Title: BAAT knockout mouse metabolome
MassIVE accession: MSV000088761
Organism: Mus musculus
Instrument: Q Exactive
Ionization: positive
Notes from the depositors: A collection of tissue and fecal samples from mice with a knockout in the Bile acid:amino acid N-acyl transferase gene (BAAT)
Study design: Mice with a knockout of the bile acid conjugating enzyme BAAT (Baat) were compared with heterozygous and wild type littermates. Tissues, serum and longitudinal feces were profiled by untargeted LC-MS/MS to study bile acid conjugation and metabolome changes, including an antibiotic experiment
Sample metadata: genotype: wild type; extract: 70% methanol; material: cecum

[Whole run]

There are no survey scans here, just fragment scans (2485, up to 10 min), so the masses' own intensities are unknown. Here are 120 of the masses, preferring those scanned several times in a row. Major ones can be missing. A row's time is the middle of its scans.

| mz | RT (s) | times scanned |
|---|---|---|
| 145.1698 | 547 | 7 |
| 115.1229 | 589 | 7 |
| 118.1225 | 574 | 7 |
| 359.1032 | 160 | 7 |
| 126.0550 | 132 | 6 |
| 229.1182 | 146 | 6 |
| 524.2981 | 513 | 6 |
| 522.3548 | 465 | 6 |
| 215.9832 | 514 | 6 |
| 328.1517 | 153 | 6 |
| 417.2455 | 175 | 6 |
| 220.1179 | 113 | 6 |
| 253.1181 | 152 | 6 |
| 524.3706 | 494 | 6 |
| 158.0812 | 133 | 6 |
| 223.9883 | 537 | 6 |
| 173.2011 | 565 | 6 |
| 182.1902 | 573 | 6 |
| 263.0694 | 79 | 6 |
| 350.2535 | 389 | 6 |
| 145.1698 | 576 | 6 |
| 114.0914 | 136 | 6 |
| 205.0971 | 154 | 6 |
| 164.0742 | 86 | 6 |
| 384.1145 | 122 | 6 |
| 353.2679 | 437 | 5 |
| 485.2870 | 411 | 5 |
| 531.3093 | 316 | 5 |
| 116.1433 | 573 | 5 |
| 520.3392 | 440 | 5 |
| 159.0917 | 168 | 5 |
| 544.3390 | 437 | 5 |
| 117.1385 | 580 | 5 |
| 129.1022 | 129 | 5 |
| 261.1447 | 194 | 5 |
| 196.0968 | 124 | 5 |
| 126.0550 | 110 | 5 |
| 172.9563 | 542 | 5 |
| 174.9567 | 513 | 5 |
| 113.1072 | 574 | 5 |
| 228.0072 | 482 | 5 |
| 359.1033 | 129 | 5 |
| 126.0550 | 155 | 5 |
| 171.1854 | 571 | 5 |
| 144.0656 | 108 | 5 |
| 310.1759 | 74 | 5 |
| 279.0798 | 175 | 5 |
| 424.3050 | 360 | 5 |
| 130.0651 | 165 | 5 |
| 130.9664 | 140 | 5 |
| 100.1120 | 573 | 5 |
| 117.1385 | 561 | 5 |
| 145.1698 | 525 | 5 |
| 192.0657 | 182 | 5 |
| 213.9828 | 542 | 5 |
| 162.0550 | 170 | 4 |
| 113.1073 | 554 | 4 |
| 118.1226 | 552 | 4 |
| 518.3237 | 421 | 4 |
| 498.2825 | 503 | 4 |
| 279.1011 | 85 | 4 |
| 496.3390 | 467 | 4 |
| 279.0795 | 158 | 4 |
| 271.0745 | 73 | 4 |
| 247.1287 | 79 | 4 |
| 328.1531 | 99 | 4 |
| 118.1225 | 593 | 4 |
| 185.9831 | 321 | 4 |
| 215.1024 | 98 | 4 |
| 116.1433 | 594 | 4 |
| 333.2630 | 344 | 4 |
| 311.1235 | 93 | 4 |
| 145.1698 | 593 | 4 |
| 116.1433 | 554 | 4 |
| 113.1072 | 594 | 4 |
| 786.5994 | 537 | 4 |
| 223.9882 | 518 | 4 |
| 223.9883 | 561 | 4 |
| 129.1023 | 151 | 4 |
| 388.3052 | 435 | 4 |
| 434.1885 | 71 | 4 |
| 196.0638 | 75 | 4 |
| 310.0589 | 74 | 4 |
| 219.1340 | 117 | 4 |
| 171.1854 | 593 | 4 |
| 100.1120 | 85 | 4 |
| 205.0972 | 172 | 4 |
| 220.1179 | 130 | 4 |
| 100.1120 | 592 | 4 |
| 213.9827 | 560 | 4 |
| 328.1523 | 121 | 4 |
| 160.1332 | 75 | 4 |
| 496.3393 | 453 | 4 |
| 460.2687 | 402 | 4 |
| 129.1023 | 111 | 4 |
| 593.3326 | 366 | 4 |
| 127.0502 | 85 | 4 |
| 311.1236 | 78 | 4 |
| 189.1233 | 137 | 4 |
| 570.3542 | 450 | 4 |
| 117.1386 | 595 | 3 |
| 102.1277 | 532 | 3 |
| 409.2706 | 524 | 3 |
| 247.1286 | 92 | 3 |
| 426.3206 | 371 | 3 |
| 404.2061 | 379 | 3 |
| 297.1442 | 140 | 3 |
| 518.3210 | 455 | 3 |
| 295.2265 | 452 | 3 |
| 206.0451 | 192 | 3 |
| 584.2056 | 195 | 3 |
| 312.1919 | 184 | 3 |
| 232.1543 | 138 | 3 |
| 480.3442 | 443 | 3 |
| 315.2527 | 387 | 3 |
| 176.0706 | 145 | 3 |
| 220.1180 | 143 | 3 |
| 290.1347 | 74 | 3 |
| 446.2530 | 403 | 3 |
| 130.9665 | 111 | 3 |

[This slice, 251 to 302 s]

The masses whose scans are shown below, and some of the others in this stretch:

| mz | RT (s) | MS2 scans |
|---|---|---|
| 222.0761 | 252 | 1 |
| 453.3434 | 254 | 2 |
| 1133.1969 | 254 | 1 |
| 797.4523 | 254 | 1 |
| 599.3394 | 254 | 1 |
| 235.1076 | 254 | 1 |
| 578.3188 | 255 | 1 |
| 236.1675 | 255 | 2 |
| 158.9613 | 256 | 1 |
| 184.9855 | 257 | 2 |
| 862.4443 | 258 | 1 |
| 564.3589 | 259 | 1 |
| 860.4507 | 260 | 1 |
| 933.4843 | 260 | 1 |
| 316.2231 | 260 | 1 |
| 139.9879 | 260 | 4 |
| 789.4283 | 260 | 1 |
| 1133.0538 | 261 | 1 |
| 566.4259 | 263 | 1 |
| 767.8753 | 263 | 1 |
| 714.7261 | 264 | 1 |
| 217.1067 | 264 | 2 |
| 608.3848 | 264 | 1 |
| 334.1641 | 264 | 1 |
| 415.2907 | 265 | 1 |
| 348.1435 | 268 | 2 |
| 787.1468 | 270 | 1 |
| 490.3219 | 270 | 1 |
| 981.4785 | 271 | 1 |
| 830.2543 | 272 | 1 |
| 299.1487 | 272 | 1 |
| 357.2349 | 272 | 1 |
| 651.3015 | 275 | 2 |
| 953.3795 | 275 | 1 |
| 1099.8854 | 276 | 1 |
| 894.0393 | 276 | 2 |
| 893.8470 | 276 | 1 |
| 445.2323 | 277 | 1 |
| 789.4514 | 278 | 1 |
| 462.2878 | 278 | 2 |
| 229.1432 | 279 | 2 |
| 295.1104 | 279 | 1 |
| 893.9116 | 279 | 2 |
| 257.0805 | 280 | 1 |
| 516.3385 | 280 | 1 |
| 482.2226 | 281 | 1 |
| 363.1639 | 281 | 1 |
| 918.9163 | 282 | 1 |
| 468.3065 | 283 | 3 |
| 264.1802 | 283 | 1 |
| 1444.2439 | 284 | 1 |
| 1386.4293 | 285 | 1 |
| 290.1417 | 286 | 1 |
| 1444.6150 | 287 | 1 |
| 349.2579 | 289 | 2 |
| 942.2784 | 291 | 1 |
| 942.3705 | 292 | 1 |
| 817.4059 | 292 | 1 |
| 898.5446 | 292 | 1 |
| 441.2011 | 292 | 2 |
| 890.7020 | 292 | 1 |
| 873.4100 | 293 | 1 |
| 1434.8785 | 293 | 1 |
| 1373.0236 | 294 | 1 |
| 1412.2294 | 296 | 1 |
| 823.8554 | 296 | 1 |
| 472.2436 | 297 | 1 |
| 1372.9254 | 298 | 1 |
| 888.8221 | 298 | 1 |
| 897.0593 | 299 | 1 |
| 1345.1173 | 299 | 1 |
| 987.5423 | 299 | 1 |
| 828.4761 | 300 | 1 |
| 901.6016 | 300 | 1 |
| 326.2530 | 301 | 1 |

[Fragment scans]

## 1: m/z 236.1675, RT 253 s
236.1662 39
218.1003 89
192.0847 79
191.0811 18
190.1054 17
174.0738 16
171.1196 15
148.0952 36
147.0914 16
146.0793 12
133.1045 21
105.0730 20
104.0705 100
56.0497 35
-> Small ions: 104.0705 C4H10NO2+.

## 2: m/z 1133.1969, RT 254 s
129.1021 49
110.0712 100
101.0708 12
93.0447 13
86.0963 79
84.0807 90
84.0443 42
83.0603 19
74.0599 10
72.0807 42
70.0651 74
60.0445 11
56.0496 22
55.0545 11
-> Small ions: 129.1021 C6H13N2O+, 110.0712 C5H8N3+, 101.0708 C4H9N2O+, 93.0447 C5H5N2+, 86.0963 C5H12N+, 84.0807 C5H10N+, 84.0443 C4H6NO+, 83.0603 C4H7N2+, 74.0599 C3H8NO+, 72.0807 C4H10N+, 70.0651 C4H8N+, 60.0445 C2H6NO+, 56.0496 C3H6N+, 55.0545 C4H7+. Commonly read as 110.0712 (histidine immonium), 86.0963 (leucine or isoleucine immonium), 84.0807 (lysine or pipecolate immonium), though other structures fit.

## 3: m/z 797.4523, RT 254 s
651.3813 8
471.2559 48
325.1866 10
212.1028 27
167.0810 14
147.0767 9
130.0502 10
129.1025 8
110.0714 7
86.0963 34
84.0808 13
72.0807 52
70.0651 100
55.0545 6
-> Ion C35H61N10O11+, likely [M+H]+ of C35H60N10O11; structure open. Estimated probability 0.75.
Peak assignments: 651.3813 = C30H51N8O8+ (C5H10N2O3 lost); 212.1028 = C9H14N3O3+; 167.0810 = C8H11N2O2+; 147.0767 = C5H11N2O3+; 130.0502 = C5H8NO3+; 129.1025 = C6H13N2O+; 110.0714 = C5H8N3+; 86.0963 = C5H12N+; 84.0808 = C5H10N+; 72.0807 = C4H10N+; 70.0651 = C4H8N+; 55.0545 = C4H7+

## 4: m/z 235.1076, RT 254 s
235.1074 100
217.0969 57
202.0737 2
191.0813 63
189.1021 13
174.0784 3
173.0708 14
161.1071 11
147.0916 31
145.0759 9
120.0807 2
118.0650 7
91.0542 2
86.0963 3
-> Tentatively 4-(2-hydroxyethyl)-6,7-dimethyl-1H-quinoxaline-2,3-dione, Cc1cc2[nH]c(=O)c(=O)n(CCO)c2cc1C (C12H14N2O3, [M+H]+). Estimated probability 0.59. Likely class: Diazanaphthalenes.
Peak assignments: 235.1074 = C12H15N2O3+ (precursor); 217.0969 = C12H13N2O2+ (H2O lost); 191.0813 = C10H11N2O2+ (C2H4O lost); 189.1021 = C11H13N2O+ (CH2O2 lost); 173.0708 = C10H9N2O+ (C2H6O2 lost); 161.1071 = C10H13N2+ (C2H2O3 lost); 147.0916 = C9H11N2+ (C3H4O3 lost); 145.0759 = C9H9N2+ (C3H6O3 lost); 118.0650 = C8H8N+ (C4H7NO3 lost)
Ranked candidates for C12H14N2O3 [M+H]+: 4-(2-hydroxyethyl)-6,7-dimethyl-1H-quinoxaline-2,3-dione, Cc1cc2[nH]c(=O)c(=O)n(CCO)c2cc1C 0.59; other 0.41

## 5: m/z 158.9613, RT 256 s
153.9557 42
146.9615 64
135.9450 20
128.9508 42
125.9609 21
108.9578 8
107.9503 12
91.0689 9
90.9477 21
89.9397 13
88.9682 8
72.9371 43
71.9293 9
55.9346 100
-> Reads as salt cluster ion. Estimated probability 0.80.

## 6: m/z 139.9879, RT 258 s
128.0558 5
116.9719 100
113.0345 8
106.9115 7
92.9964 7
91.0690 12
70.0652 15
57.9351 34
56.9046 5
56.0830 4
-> Unknown.

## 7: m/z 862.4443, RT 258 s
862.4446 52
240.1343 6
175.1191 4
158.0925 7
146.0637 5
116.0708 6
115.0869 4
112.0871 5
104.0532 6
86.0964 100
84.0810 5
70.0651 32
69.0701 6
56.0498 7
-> Small ions: 158.0925 C6H12N3O2+, 116.0708 C5H10NO2+, 112.0871 C5H10N3+, 86.0964 C5H12N+, 70.0651 C4H8N+, 69.0701 C5H9+, 56.0498 C3H6N+. Commonly read as 86.0964 (leucine or isoleucine immonium), 70.0651 (proline immonium), though other structures fit.

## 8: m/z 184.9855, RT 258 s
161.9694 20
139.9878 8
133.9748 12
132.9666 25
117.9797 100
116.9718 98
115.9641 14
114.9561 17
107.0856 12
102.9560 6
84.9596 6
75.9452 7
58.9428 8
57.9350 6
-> Reads as inorganic or metal-containing ion. Estimated probability 0.80.

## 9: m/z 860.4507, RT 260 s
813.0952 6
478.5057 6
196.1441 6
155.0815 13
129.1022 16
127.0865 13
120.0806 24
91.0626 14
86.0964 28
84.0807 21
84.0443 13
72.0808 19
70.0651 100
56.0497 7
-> Small ions: 155.0815 C7H11N2O2+, 129.1022 C6H13N2O+, 127.0865 C6H11N2O+, 120.0806 C8H10N+, 86.0964 C5H12N+, 84.0807 C5H10N+, 84.0443 C4H6NO+, 72.0808 C4H10N+, 70.0651 C4H8N+, 56.0497 C3H6N+. Commonly read as 120.0806 (phenylalanine immonium), 86.0964 (leucine or isoleucine immonium), 84.0807 (lysine or pipecolate immonium), though other structures fit.

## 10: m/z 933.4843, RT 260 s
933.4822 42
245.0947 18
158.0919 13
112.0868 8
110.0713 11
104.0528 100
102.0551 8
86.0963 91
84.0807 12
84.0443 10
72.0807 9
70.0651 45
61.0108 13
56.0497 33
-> Tentative composition C46H65N10O11+. This ion alone may not settle the call. Estimated probability 0.54.
Peak assignments: 933.4822 = C46H65N10O11+ (precursor); 158.0919 = C6H12N3O2+; 112.0868 = C5H10N3+; 110.0713 = C5H8N3+; 102.0551 = C4H8NO2+; 86.0963 = C5H12N+; 84.0807 = C5H10N+; 84.0443 = C4H6NO+; 72.0807 = C4H10N+; 70.0651 = C4H8N+; 56.0497 = C3H6N+

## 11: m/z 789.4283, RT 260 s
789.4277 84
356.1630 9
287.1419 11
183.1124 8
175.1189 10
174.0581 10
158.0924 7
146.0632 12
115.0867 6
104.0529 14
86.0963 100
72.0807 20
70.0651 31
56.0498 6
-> Tentative composition C33H61N10O10S+. Estimated probability 0.71.
Peak assignments: 789.4277 = C33H61N10O10S+ (precursor); 175.1189 = C6H15N4O2+; 174.0581 = C7H12NO2S+; 158.0924 = C6H12N3O2+; 146.0632 = C6H12NOS+; 115.0867 = C5H11N2O+; 104.0529 = C4H10NS+; 86.0963 = C5H12N+; 72.0807 = C4H10N+; 70.0651 = C4H8N+; 56.0498 = C3H6N+

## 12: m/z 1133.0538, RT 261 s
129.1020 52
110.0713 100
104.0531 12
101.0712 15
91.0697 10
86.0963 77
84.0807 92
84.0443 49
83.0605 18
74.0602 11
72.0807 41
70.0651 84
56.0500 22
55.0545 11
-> Small ions: 129.1020 C6H13N2O+, 110.0713 C5H8N3+, 101.0712 C4H9N2O+, 86.0963 C5H12N+, 84.0807 C5H10N+, 84.0443 C4H6NO+, 83.0605 C4H7N2+, 74.0602 C3H8NO+, 72.0807 C4H10N+, 70.0651 C4H8N+, 56.0500 C3H6N+, 55.0545 C4H7+. Commonly read as 110.0713 (histidine immonium), 86.0963 (leucine or isoleucine immonium), 84.0807 (lysine or pipecolate immonium), though other structures fit.

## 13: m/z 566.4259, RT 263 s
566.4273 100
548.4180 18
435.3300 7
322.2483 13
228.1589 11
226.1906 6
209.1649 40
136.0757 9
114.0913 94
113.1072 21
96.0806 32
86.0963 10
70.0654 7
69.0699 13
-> Tentative composition C30H56N5O5+. Estimated probability 0.59. Likely class: Lactams.
Peak assignments: 566.4273 = C30H56N5O5+ (precursor); 548.4180 = C30H54N5O4+ (H2O lost); 322.2483 = C18H32N3O2+; 228.1589 = C12H22NO3+; 226.1906 = C12H24N3O+; 209.1649 = C12H21N2O+; 136.0757 = C8H10NO+; 114.0913 = C6H12NO+; 113.1072 = C6H13N2+; 96.0806 = C6H10N+; 86.0963 = C5H12N+; 70.0654 = C4H8N+; 69.0699 = C5H9+
Ranked candidates for C30H55N5O5 [M+H]+: O=C1CCCCCNC(=O)CCCCCNC(=O)CCCCCNC(=O)CCCCCNC(=O)CCCCCN1 0.48; other 0.52

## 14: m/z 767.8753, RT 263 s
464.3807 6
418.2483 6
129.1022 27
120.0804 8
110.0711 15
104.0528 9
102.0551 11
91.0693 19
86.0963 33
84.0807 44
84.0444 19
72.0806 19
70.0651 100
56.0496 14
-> Small ions: 129.1022 C6H13N2O+, 120.0804 C8H10N+, 110.0711 C5H8N3+, 102.0551 C4H8NO2+, 86.0963 C5H12N+, 84.0807 C5H10N+, 84.0444 C4H6NO+, 72.0806 C4H10N+, 70.0651 C4H8N+, 56.0496 C3H6N+. Commonly read as 110.0711 (histidine immonium), 86.0963 (leucine or isoleucine immonium), 84.0807 (lysine or pipecolate immonium), though other structures fit.

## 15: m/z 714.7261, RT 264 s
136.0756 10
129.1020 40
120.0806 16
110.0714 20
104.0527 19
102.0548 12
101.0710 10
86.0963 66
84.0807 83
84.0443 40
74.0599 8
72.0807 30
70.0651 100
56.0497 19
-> Small ions: 136.0756 C8H10NO+, 129.1020 C6H13N2O+, 120.0806 C8H10N+, 110.0714 C5H8N3+, 102.0548 C4H8NO2+, 101.0710 C4H9N2O+, 86.0963 C5H12N+, 84.0807 C5H10N+, 84.0443 C4H6NO+, 74.0599 C3H8NO+, 72.0807 C4H10N+, 70.0651 C4H8N+, 56.0497 C3H6N+. Commonly read as 120.0806 (phenylalanine immonium), 110.0714 (histidine immonium), 86.0963 (leucine or isoleucine immonium), though other structures fit.

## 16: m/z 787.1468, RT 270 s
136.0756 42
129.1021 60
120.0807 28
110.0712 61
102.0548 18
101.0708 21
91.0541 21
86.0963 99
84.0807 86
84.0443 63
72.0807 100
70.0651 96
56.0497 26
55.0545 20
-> Small ions: 136.0756 C8H10NO+, 129.1021 C6H13N2O+, 120.0807 C8H10N+, 110.0712 C5H8N3+, 102.0548 C4H8NO2+, 101.0708 C4H9N2O+, 91.0541 C7H7+, 86.0963 C5H12N+, 84.0807 C5H10N+, 84.0443 C4H6NO+, 72.0807 C4H10N+, 70.0651 C4H8N+, 56.0497 C3H6N+, 55.0545 C4H7+. Commonly read as 136.0756 (tyrosine immonium), 120.0807 (phenylalanine immonium), 110.0712 (histidine immonium), though other structures fit.

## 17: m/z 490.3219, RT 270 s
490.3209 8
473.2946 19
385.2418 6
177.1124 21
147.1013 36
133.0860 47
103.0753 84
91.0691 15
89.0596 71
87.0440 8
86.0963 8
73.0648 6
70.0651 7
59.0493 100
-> [M+NH4]+ of C21H44O11, probably COCCOCCOCCOCCOCCOCCOCCOCCOCCOCCO. Estimated probability 0.73. Likely class: Organooxygen compounds.
Peak assignments: 490.3209 = C21H48NO11+ (precursor); 473.2946 = C21H45O11+ (NH3 lost); 385.2418 = C17H37O9+ (C4H11NO2 lost); 177.1124 = C8H17O4+; 147.1013 = C7H15O3+ (piece *CCOCCOCCOC); 133.0860 = C6H13O3+; 103.0753 = C5H11O2+ (piece *CCOCCOC); 89.0596 = C4H9O2+; 87.0440 = C4H7O2+; 73.0648 = C4H9O+; 59.0493 = C3H7O+
Ranked candidates for C21H44O11 [M+NH4]+: COCCOCCOCCOCCOCCOCCOCCOCCOCCOCCO 0.73; other 0.27

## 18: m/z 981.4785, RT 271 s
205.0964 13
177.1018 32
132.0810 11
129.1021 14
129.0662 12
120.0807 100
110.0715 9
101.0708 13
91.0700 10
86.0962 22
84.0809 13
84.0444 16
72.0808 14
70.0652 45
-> Small ions: 132.0810 C9H10N+, 129.1021 C6H13N2O+, 129.0662 C5H9N2O2+, 120.0807 C8H10N+, 101.0708 C4H9N2O+, 86.0962 C5H12N+, 84.0809 C5H10N+, 84.0444 C4H6NO+, 72.0808 C4H10N+, 70.0652 C4H8N+. Commonly read as 120.0807 (phenylalanine immonium), 86.0962 (leucine or isoleucine immonium), 84.0444 (glutamate or glutamine fragment), though other structures fit.

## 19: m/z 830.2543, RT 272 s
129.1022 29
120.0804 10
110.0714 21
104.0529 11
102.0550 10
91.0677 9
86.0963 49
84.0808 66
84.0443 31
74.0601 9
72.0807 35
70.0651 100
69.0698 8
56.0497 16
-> Tentative composition C32H48NO24+. This scan alone may not settle the call. Estimated probability 0.78.
Peak assignments: 69.0698 = C5H9+

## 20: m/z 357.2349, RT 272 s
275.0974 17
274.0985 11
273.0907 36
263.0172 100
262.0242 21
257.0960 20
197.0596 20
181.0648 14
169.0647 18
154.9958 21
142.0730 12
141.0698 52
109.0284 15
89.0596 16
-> Small ions: 141.0698 C11H9+, 109.0284 C6H5O2+, 89.0596 C4H9O2+. Commonly read as 89.0596 (polyethylene glycol unit), though other structures fit.

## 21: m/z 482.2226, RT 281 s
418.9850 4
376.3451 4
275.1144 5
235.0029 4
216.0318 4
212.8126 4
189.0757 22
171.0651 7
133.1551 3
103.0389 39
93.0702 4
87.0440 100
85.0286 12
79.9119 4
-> Tentative composition C20H36NO12+. Estimated probability 0.50.
Peak assignments: 189.0757 = C8H13O5+; 171.0651 = C8H11O4+; 103.0389 = C4H7O3+; 87.0440 = C4H7O2+; 85.0286 = C4H5O2+
Ranked candidates for C20H32O12 [M+NH4]+: CC(=O)CC(=O)OCC(OC(=O)CC(C)O)C(COC(=O)CC(C)O)OC(=O)CC(C)O 0.09; CC(CC(=O)O)OC(=O)CC(C)OC(=O)CC(C)OC(=O)CC(C)OC(=O)CC(O)CO (in silico) 0.07; other 0.84

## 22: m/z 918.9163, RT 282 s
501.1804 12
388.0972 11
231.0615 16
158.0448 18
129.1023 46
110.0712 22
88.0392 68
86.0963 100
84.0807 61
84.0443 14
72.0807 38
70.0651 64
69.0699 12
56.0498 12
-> Small ions: 158.0448 C6H8NO4+, 129.1023 C6H13N2O+, 110.0712 C5H8N3+, 88.0392 C3H6NO2+, 86.0963 C5H12N+, 84.0807 C5H10N+, 84.0443 C4H6NO+, 72.0807 C4H10N+, 70.0651 C4H8N+, 69.0699 C5H9+, 56.0498 C3H6N+. Commonly read as 110.0712 (histidine immonium), 86.0963 (leucine or isoleucine immonium), 84.0807 (lysine or pipecolate immonium), though other structures fit.

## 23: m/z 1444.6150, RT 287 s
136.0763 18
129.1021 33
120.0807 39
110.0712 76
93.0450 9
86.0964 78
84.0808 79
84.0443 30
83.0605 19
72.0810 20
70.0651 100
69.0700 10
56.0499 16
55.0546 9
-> Small ions: 129.1021 C6H13N2O+, 120.0807 C8H10N+, 110.0712 C5H8N3+, 93.0450 C5H5N2+, 86.0964 C5H12N+, 84.0808 C5H10N+, 84.0443 C4H6NO+, 83.0605 C4H7N2+, 72.0810 C4H10N+, 70.0651 C4H8N+, 69.0700 C5H9+, 56.0499 C3H6N+, 55.0546 C4H7+. Commonly read as 120.0807 (phenylalanine immonium), 110.0712 (histidine immonium), 86.0964 (leucine or isoleucine immonium), though other structures fit.

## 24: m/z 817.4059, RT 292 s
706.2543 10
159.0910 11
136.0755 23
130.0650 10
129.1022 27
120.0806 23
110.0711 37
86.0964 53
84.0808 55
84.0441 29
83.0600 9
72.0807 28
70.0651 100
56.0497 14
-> Small ions: 159.0910 C10H11N2+, 136.0755 C8H10NO+, 130.0650 C9H8N+, 129.1022 C6H13N2O+, 120.0806 C8H10N+, 110.0711 C5H8N3+, 86.0964 C5H12N+, 84.0808 C5H10N+, 84.0441 C4H6NO+, 83.0600 C4H7N2+, 72.0807 C4H10N+, 70.0651 C4H8N+, 56.0497 C3H6N+. Commonly read as 136.0755 (tyrosine immonium), 120.0806 (phenylalanine immonium), 110.0711 (histidine immonium), though other structures fit.

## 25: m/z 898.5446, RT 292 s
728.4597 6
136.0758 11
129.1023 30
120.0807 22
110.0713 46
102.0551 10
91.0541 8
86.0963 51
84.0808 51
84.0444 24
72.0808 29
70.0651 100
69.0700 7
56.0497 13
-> Small ions: 136.0758 C8H10NO+, 129.1023 C6H13N2O+, 120.0807 C8H10N+, 110.0713 C5H8N3+, 102.0551 C4H8NO2+, 91.0541 C7H7+, 86.0963 C5H12N+, 84.0808 C5H10N+, 84.0444 C4H6NO+, 72.0808 C4H10N+, 70.0651 C4H8N+, 69.0700 C5H9+, 56.0497 C3H6N+. Commonly read as 120.0807 (phenylalanine immonium), 110.0713 (histidine immonium), 86.0963 (leucine or isoleucine immonium), though other structures fit.

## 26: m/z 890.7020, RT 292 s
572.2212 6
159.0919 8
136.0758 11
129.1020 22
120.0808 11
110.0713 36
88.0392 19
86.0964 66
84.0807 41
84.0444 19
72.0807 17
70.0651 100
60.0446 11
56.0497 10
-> Small ions: 159.0919 C10H11N2+, 136.0758 C8H10NO+, 129.1020 C6H13N2O+, 120.0808 C8H10N+, 110.0713 C5H8N3+, 88.0392 C3H6NO2+, 86.0964 C5H12N+, 84.0807 C5H10N+, 84.0444 C4H6NO+, 72.0807 C4H10N+, 70.0651 C4H8N+, 60.0446 C2H6NO+, 56.0497 C3H6N+. Commonly read as 110.0713 (histidine immonium), 86.0964 (leucine or isoleucine immonium), 84.0807 (lysine or pipecolate immonium), though other structures fit.

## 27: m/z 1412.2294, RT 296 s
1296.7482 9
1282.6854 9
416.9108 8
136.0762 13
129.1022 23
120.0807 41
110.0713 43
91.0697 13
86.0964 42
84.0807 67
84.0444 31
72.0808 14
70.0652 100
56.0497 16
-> Small ions: 136.0762 C8H10NO+, 129.1022 C6H13N2O+, 120.0807 C8H10N+, 110.0713 C5H8N3+, 86.0964 C5H12N+, 84.0807 C5H10N+, 84.0444 C4H6NO+, 72.0808 C4H10N+, 70.0652 C4H8N+, 56.0497 C3H6N+. Commonly read as 120.0807 (phenylalanine immonium), 110.0713 (histidine immonium), 86.0964 (leucine or isoleucine immonium), though other structures fit.

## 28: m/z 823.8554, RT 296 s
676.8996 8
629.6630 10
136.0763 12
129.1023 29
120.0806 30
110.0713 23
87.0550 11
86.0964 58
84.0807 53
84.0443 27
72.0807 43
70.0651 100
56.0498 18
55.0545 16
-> Small ions: 129.1023 C6H13N2O+, 120.0806 C8H10N+, 110.0713 C5H8N3+, 87.0550 C3H7N2O+, 86.0964 C5H12N+, 84.0807 C5H10N+, 84.0443 C4H6NO+, 72.0807 C4H10N+, 70.0651 C4H8N+, 56.0498 C3H6N+, 55.0545 C4H7+. Commonly read as 120.0806 (phenylalanine immonium), 110.0713 (histidine immonium), 86.0964 (leucine or isoleucine immonium), though other structures fit.

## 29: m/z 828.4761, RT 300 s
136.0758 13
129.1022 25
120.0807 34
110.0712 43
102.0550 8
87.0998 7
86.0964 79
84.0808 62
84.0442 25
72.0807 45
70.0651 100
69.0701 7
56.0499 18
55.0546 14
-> Small ions: 136.0758 C8H10NO+, 129.1022 C6H13N2O+, 120.0807 C8H10N+, 110.0712 C5H8N3+, 102.0550 C4H8NO2+, 86.0964 C5H12N+, 84.0808 C5H10N+, 84.0442 C4H6NO+, 72.0807 C4H10N+, 70.0651 C4H8N+, 69.0701 C5H9+, 56.0499 C3H6N+, 55.0546 C4H7+. Commonly read as 120.0807 (phenylalanine immonium), 110.0712 (histidine immonium), 86.0964 (leucine or isoleucine immonium), though other structures fit.

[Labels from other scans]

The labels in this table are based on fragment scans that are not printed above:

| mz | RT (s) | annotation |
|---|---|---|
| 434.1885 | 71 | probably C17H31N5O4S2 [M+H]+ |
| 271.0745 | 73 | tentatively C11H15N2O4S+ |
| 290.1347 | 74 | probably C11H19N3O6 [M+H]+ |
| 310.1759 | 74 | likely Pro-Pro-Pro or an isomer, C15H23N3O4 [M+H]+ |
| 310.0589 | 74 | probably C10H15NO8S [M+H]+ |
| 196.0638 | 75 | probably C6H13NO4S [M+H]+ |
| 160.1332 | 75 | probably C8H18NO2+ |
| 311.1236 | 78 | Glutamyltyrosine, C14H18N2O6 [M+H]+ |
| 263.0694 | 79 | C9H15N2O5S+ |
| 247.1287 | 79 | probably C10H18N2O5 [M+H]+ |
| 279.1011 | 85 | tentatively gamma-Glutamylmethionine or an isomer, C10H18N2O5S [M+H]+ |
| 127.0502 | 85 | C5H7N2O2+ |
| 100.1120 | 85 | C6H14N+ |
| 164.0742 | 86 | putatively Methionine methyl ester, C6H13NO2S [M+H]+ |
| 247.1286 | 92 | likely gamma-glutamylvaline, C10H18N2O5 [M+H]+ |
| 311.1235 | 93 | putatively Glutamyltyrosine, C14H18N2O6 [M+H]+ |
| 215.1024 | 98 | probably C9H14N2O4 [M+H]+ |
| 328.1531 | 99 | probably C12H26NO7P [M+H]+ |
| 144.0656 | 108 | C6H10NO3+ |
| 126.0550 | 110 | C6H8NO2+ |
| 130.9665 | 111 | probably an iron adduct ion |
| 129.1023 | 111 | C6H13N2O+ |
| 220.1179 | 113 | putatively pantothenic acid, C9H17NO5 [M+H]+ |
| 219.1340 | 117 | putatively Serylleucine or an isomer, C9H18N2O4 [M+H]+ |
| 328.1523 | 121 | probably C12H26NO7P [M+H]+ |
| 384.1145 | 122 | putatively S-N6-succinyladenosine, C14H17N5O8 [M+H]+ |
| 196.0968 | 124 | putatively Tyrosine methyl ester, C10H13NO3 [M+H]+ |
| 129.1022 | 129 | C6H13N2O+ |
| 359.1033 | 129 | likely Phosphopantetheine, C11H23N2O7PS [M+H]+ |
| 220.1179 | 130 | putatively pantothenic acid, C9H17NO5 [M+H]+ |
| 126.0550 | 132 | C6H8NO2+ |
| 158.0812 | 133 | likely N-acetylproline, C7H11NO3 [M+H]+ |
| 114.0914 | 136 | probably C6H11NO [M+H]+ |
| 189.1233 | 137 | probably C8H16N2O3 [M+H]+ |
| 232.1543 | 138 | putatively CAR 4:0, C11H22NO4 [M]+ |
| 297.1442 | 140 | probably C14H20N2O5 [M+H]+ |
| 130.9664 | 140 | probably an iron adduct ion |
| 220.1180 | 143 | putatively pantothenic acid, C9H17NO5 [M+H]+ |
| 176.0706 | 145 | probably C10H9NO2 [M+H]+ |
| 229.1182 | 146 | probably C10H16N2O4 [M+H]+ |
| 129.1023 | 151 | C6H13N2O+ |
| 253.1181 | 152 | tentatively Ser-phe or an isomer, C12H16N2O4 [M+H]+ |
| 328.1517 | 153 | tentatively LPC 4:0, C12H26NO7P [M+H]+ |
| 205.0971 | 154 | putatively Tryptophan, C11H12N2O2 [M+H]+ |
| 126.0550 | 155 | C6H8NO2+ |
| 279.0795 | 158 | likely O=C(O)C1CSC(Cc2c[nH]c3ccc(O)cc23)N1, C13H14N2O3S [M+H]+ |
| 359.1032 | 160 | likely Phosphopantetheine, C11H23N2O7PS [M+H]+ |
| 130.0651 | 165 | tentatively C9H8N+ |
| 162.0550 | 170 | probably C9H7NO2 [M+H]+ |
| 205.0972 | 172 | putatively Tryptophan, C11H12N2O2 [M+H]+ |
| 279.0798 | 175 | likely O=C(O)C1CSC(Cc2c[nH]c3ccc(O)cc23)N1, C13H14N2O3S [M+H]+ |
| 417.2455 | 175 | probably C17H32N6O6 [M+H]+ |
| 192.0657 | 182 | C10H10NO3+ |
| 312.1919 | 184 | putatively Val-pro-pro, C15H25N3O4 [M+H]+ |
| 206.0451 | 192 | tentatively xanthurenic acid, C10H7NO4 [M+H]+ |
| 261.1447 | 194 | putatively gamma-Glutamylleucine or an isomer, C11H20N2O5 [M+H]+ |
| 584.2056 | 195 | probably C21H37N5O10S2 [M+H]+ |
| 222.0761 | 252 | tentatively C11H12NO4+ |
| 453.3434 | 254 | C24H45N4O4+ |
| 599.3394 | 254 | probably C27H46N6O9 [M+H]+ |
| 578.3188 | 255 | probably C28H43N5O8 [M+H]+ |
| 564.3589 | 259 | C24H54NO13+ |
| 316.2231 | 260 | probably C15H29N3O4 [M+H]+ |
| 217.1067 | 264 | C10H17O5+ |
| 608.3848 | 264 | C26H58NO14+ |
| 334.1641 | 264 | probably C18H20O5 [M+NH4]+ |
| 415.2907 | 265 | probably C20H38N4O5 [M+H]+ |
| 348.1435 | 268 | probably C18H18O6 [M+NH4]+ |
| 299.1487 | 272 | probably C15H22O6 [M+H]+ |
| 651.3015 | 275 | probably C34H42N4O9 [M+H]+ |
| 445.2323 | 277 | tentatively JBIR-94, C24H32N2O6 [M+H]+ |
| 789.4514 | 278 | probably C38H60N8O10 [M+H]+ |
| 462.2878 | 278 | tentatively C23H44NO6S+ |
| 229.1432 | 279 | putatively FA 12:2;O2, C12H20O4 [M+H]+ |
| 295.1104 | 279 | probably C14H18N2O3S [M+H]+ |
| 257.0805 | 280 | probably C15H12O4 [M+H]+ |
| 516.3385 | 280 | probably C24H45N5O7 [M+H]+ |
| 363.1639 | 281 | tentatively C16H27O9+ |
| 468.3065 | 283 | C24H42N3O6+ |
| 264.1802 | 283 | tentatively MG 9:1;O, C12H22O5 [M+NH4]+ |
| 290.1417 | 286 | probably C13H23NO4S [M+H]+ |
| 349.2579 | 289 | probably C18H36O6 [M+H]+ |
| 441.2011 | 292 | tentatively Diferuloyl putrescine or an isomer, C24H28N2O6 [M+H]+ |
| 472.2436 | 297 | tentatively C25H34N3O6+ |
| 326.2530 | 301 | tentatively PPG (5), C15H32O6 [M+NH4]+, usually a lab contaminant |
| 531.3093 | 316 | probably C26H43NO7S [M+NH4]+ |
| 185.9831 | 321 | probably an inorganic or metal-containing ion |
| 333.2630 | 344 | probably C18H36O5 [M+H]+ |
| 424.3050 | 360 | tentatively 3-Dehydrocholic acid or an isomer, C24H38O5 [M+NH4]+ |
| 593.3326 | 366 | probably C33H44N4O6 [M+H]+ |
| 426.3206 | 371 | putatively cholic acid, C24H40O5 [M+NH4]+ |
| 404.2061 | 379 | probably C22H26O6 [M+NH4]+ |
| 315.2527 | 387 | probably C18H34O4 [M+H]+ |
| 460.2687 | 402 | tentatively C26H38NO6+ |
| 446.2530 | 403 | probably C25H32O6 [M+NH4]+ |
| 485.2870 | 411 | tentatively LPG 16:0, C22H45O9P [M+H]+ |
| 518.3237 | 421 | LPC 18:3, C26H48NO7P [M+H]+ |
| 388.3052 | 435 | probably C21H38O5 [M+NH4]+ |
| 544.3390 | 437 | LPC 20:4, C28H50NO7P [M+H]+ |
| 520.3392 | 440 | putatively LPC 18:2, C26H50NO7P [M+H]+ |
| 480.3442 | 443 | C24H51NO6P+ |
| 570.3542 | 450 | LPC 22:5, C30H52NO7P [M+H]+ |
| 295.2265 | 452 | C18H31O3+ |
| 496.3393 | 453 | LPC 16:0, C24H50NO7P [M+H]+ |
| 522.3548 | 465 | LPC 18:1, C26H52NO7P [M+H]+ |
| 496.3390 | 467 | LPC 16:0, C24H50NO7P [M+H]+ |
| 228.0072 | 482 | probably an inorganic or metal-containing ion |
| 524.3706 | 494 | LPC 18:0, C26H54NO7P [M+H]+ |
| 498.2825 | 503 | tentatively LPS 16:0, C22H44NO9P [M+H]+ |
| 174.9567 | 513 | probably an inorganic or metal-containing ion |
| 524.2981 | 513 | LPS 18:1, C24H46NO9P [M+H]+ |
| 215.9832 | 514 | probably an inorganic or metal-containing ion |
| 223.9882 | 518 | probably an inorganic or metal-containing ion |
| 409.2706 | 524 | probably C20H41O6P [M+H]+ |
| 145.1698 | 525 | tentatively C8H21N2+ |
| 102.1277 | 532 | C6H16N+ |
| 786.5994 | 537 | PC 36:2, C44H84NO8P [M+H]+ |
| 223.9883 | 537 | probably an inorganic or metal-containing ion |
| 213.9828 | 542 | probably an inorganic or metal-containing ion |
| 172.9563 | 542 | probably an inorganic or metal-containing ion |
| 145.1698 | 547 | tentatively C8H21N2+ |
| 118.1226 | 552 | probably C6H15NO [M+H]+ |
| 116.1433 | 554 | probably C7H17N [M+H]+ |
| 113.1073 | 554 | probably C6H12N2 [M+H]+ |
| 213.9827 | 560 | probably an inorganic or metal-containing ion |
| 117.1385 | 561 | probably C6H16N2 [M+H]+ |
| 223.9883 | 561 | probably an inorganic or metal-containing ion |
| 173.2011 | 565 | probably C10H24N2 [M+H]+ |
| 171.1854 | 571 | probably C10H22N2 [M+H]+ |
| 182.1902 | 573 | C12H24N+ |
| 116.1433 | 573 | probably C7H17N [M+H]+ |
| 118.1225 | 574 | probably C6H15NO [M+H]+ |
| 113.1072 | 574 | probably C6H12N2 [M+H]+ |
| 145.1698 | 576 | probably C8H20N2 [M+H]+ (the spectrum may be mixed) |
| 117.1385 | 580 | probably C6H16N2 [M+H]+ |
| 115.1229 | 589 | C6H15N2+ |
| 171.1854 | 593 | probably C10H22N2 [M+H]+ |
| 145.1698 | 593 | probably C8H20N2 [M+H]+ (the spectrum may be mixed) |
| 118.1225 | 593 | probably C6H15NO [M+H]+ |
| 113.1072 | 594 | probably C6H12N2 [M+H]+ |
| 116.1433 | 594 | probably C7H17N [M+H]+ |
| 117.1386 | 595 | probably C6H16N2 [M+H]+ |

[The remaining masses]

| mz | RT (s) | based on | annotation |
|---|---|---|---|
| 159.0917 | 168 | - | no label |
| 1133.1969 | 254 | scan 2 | no label |
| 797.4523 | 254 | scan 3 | probably C35H60N10O11 [M+H]+ |
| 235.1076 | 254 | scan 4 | tentatively 4-(2-hydroxyethyl)-6,7-dimethyl-1H-quinoxaline-2,3-dione, C12H14N2O3 [M+H]+ |
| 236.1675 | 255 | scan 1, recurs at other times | no label (perhaps background, or a peak's tail) |
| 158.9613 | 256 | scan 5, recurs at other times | probably a salt cluster ion (perhaps background, or a peak's tail) |
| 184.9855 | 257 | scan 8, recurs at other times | probably an inorganic or metal-containing ion (perhaps background, or a peak's tail) |
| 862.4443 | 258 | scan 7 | no label |
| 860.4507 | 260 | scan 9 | no label |
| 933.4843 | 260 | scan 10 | tentatively C46H65N10O11+ |
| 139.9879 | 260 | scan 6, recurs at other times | no label (perhaps background, or a peak's tail) |
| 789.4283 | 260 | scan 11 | tentatively C33H61N10O10S+ |
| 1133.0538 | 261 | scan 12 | no label |
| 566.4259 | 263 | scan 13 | tentatively C30H56N5O5+ |
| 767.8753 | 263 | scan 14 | no label |
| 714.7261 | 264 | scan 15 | no label |
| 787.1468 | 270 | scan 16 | no label |
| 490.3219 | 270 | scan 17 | likely COCCOCCOCCOCCOCCOCCOCCOCCOCCOCCO, C21H44O11 [M+NH4]+, usually a lab contaminant |
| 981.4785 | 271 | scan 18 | no label |
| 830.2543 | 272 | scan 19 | tentatively C32H48NO24+ |
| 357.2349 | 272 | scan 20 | no label |
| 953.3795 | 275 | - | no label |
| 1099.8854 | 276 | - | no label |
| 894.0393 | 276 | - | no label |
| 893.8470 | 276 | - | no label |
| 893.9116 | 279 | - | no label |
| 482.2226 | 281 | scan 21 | tentatively C20H36NO12+ |
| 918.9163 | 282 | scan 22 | no label |
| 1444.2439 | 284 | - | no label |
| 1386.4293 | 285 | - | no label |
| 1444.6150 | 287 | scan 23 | no label |
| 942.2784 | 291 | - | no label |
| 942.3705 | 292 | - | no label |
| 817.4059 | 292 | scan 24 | no label |
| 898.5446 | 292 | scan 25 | no label |
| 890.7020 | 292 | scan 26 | no label |
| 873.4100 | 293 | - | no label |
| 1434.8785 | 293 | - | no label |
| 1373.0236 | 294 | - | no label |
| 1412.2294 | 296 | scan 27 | no label |
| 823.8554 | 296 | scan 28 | no label |
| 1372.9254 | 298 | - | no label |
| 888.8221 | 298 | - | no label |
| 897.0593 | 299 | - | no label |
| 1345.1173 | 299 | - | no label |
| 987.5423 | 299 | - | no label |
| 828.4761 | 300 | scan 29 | no label |
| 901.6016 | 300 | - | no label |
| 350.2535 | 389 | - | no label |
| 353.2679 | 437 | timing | probably [M+H-H2O]+ of the molecule that gives 388.3052 (C21H38O5) |
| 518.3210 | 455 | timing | probably [M+Na]+ of the molecule that gives 496.3393 (LPC 16:0) |
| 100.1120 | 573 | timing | probably [M+H-H2O]+ of the molecule that gives 118.1225 (C6H15NO) |
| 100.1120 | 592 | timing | probably [M+H-NH3]+ of the molecule that gives 117.1386 (C6H16N2) |

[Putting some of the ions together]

- At 435 s, 2 masses probably come from one molecule, C21H38O5: 388.3052 [M+NH4]+ and 353.2679 [M+H-H2O]+.
- At 453 s, 2 masses probably come from one molecule, LPC 16:0 (C24H50NO7P): 496.3393 [M+H]+ and 518.3210 [M+Na]+.
- At 574 s, 2 masses probably come from one molecule, C6H15NO: 118.1225 [M+H]+ and 100.1120 [M+H-H2O]+.
- At 595 s, 2 masses probably come from one molecule, C6H16N2: 117.1386 [M+H]+ and 100.1120 [M+H-NH3]+.